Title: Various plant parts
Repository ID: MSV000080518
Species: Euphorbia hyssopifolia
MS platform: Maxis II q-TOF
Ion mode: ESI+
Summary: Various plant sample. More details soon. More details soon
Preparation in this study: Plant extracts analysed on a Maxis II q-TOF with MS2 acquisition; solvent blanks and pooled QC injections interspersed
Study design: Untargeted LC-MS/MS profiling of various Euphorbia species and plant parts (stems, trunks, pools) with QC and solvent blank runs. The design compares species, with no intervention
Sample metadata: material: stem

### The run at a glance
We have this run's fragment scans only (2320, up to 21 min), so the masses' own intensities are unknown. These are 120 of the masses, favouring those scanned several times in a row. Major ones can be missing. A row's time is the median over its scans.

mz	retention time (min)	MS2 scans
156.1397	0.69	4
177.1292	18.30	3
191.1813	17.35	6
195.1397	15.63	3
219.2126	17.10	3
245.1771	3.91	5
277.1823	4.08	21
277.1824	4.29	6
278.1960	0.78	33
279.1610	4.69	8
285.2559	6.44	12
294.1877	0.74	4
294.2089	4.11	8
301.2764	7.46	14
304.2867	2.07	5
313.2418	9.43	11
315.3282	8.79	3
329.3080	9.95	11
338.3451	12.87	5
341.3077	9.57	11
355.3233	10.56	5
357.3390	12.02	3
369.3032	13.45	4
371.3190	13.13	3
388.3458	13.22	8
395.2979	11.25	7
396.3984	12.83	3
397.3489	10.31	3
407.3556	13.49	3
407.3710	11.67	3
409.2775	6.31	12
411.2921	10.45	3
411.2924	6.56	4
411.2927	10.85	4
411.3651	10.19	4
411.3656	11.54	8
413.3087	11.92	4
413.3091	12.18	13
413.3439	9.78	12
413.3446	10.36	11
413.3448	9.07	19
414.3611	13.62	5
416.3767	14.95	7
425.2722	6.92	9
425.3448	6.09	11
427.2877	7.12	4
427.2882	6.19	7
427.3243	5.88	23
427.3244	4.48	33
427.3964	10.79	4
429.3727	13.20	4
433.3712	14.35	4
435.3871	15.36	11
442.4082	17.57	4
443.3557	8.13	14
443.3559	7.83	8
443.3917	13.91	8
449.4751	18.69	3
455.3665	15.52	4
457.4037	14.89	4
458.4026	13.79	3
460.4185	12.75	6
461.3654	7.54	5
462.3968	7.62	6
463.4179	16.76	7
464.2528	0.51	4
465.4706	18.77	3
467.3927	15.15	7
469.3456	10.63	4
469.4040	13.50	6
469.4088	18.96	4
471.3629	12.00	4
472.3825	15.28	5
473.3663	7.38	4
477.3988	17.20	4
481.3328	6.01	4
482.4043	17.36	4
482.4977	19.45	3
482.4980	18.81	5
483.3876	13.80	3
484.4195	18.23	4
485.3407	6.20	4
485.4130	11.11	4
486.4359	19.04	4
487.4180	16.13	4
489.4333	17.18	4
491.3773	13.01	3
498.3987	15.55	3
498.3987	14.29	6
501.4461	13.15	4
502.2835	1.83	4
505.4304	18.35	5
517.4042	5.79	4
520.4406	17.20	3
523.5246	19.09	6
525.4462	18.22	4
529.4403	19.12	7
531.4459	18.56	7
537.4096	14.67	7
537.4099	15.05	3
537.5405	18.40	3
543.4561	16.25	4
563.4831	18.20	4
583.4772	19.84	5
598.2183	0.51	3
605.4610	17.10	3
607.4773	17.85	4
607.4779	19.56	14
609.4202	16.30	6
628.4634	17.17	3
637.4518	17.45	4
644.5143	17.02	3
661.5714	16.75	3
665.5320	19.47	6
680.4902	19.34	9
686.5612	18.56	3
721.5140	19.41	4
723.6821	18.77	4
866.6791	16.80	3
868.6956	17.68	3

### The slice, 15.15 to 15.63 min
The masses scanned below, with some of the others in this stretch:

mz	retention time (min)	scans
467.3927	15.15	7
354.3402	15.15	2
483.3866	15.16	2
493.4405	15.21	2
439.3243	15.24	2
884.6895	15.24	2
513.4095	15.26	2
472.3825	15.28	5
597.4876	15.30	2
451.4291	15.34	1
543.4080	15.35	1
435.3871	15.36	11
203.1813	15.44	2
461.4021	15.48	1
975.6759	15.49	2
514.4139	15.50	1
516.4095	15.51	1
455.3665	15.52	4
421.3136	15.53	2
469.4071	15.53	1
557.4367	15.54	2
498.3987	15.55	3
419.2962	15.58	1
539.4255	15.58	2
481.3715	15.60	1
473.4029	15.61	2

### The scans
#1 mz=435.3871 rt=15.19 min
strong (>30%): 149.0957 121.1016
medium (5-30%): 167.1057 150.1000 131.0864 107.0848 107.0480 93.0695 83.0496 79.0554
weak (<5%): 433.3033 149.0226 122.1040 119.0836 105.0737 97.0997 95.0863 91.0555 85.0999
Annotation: Likely formula C28H50O3 ([M+H]+, ion C28H51O3+).
Peak assignments:
- 83.0496 C5H7O+
- 93.0695 C7H9+
- 107.0848 C8H11+
- 131.0864 C10H11+
- 149.0957 C10H13O+
- 167.1057 C10H15O2+

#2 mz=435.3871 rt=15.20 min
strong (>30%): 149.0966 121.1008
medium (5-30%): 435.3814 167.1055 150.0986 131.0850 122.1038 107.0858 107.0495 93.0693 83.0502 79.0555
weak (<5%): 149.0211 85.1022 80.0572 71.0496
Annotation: Likely formula C28H50O3 ([M+H]+, ion C28H51O3+).
Peak assignments:
- 93.0693 C7H9+
- 107.0495 C7H7O+
- 107.0858 C8H11+
- 131.0850 C10H11+
- 149.0966 C10H13O+
- 435.3814 precursor

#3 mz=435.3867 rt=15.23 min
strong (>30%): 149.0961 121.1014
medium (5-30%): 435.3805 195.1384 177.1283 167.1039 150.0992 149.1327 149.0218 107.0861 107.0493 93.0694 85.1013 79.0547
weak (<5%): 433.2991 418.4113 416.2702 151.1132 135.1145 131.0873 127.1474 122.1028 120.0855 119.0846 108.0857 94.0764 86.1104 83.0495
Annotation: Best ion formula, uncertain: C28H51O3+.
Peak assignments:
- 79.0547 C6H7+
- 83.0495 C5H7O+
- 85.1013 C6H13+
- 93.0694 C7H9+
- 107.0493 C7H7O+
- 107.0861 C8H11+
- 119.0846 C9H11+
- 127.1474 C9H19+
- 149.0961 C10H13O+
- 177.1283 C12H17O+
- 195.1384 C12H19O2+
- 435.3805 precursor

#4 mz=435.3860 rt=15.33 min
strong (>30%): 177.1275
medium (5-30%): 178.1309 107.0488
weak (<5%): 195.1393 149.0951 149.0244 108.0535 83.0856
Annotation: Best ion formula, uncertain: C28H51O3+. A better scan would help confirm this.
Peak assignments:
- 107.0488 C7H7O+
- 177.1275 C12H17O+

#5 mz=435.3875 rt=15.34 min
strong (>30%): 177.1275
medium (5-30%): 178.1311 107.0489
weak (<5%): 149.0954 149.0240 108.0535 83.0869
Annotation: Best ion formula, uncertain: C28H51O3+. A better scan would help confirm this.
Peak assignments:
- 107.0489 C7H7O+
- 177.1275 C12H17O+

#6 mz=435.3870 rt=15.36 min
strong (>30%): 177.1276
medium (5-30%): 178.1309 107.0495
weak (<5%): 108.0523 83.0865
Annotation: Best ion formula, uncertain: C28H51O3+. A better scan would help confirm this.
Peak assignments:
- 83.0865 C6H11+
- 107.0495 C7H7O+
- 177.1276 C12H17O+

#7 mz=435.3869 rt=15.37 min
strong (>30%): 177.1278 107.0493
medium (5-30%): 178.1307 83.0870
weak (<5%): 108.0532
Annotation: Best ion formula, uncertain: C28H51O3+. A better scan would help confirm this.
Peak assignments:
- 107.0493 C7H7O+
- 177.1278 C12H17O+

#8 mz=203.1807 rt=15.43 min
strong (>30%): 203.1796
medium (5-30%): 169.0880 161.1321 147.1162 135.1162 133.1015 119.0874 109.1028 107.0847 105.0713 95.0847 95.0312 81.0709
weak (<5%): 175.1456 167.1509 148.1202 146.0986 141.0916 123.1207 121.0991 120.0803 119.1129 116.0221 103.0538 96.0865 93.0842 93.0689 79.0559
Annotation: Likely formula C15H24O ([M+H-H2O]+, ion C15H23+). A better scan would help confirm this.
Peak assignments:
- 93.0689 C7H9+ (C8H14 lost)
- 95.0847 C7H11+ (C8H12 lost)
- 103.0538 C8H7+ (C7H16 lost)
- 107.0847 C8H11+ (C7H12 lost)
- 133.1015 C10H13+ (C5H10 lost)
- 161.1321 C12H17+ (C3H6 lost)

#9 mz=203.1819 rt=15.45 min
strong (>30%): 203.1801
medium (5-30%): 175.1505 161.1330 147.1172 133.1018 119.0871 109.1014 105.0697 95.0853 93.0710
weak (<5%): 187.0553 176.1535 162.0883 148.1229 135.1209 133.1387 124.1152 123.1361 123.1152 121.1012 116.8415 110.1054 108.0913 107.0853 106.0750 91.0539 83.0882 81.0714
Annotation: The ion is C15H23+.
Peak assignments:
- 91.0539 C7H7+ (C8H16 lost)
- 95.0853 C7H11+ (C8H12 lost)
- 105.0697 C8H9+ (C7H14 lost)
- 107.0853 C8H11+ (C7H12 lost)
- 109.1014 C8H13+ (C7H10 lost)
- 133.1018 C10H13+ (C5H10 lost)
- 161.1330 C12H17+ (C3H6 lost)

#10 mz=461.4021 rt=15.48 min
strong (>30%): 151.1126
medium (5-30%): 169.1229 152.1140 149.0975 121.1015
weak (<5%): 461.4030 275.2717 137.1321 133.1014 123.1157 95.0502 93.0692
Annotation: By mass alone: 169.1229 C10H17O2+. No formula scored well. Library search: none.

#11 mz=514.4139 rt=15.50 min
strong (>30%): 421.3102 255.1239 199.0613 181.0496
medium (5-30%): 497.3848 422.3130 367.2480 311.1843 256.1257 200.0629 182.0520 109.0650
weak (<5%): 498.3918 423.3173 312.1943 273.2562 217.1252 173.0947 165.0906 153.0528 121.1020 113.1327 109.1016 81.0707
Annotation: Best ion formula, uncertain: C29H56NO6+. A better scan would help confirm this.

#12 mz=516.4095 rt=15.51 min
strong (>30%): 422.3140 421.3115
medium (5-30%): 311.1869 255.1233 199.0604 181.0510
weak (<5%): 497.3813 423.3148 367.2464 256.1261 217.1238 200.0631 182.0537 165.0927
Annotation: Likely formula C32H50O4 ([M+NH4]+, ion C32H54NO4+). A better scan would help confirm this.
Peak assignments:
- 421.3115 C29H41O2+

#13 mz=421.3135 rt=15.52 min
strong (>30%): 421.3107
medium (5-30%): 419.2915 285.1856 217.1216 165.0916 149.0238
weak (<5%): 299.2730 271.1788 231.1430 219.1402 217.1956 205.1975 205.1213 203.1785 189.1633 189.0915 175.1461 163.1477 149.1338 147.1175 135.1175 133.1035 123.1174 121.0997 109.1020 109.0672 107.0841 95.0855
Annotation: The ion is C29H41O2+. This ion alone may not settle the call.
Peak assignments:
- 95.0855 C7H11+
- 109.1020 C8H13+
- 165.0916 C10H13O2+
- 189.0915 C12H13O2+
- 189.1633 C14H21+
- 205.1213 C13H17O2+
- 217.1216 C14H17O2+
- 217.1956 C16H25+
- 285.1856 C19H25O2+ (C10H16 lost)
- 299.2730 C22H35+ (C7H6O2 lost)
- 421.3107 precursor

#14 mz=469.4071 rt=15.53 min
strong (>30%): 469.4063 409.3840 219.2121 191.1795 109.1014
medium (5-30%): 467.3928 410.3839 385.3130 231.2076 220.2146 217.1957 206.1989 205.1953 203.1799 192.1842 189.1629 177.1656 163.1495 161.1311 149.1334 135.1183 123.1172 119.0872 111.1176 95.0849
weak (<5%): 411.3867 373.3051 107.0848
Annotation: Likely formula C32H52O2 ([M+H]+, ion C32H53O2+). Class: Prenol lipids.
Structure candidates for C32H52O2 [M+H]+, most likely first:
- beta-amyrin acetate, CC(=O)OC1CCC2(C)C(CCC3(C)C2CC=C2C4CC(C)(C)CCC4(C)CCC23C)C1(C)C 5%
- CC(=O)OC1CCC2(C)C(CCC3(C)C2CC=C2C4C(C)C(C)CCC4(C)CCC23C)C1(C)C 5%
- none of these 90%
Peak assignments:
- 95.0849 C7H11+
- 107.0848 C8H11+
- 109.1014 C8H13+
- 111.1176 C8H15+
- 189.1629 C14H21+
- 191.1795 C14H23+
- 205.1953 C15H25+
- 217.1957 C16H25+
- 409.3840 C30H49+ (C2H4O2 lost)
- 469.4063 precursor

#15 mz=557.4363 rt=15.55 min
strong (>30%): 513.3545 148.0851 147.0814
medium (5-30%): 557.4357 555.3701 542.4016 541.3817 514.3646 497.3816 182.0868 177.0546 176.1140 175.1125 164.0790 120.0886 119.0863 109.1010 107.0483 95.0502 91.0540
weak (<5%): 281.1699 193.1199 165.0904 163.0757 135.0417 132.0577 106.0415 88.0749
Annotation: By mass alone: 109.1010 C8H13+, 91.0540 C7H7+. No formula scored well. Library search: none.

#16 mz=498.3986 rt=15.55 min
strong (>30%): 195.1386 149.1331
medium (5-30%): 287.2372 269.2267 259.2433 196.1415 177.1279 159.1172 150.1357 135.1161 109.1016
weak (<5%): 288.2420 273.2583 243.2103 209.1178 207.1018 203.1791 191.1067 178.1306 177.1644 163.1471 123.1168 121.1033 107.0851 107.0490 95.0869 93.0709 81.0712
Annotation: Best ion formula, uncertain: C32H52NO3+. This ion alone may not settle the call.
Peak assignments:
- 109.1016 C8H13+
- 159.1172 C12H15+
- 177.1279 C12H17O+
- 191.1067 C12H15O2+
- 195.1386 C12H19O2+
- 207.1018 C12H15O3+
- 243.2103 C18H27+
- 269.2267 C20H29+
- 273.2583 C20H33+
- 287.2372 C20H31O+

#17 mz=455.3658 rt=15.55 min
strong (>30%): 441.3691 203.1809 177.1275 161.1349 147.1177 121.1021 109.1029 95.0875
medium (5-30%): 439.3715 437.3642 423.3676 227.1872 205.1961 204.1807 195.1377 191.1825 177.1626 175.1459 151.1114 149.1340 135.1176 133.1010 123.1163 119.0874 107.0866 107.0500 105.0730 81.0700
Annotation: Best ion formula, uncertain: C29H47N2O2+. A better scan would help confirm this.

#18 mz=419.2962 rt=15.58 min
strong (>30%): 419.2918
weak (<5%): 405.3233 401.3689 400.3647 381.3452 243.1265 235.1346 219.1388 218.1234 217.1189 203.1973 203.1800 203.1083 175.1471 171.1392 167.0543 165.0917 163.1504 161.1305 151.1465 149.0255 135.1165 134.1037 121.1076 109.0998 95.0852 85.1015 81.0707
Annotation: By mass alone: 165.0917 C10H13O2+, 95.0852 C7H11+, 85.1015 C6H13+. No formula scored well. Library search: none.

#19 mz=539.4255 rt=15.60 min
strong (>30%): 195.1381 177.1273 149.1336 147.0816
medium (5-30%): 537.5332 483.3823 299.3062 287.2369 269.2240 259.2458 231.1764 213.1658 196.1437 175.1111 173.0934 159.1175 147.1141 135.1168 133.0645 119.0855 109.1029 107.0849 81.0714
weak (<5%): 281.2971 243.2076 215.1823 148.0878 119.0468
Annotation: By mass alone: 159.1175 C12H15+, 119.0855 C9H11+, 107.0849 C8H11+. No formula scored well. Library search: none.

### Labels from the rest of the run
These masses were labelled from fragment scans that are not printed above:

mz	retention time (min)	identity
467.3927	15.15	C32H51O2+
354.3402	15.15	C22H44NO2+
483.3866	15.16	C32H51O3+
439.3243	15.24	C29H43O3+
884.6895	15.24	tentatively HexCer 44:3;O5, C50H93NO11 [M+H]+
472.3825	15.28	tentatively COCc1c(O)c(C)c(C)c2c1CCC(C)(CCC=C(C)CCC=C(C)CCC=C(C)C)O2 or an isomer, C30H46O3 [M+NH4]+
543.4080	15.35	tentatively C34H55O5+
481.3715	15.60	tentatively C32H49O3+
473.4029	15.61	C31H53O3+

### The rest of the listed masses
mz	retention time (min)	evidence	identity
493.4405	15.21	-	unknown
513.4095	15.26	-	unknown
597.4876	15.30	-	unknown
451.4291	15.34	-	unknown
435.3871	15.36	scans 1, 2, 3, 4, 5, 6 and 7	probably C28H50O3 [M+H]+
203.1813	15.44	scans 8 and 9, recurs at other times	probably C15H24O [M+H-H2O]+ (perhaps background, or a peak's tail)
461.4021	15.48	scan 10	unknown
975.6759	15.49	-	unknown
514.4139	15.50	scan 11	tentatively C29H56NO6+
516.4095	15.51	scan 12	probably C32H50O4 [M+NH4]+
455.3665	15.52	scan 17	tentatively C29H47N2O2+
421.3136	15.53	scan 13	probably C29H41O2+
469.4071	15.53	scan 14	probably C32H52O2 [M+H]+
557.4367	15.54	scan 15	unknown
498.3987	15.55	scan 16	tentatively C32H52NO3+
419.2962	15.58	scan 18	unknown
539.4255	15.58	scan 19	unknown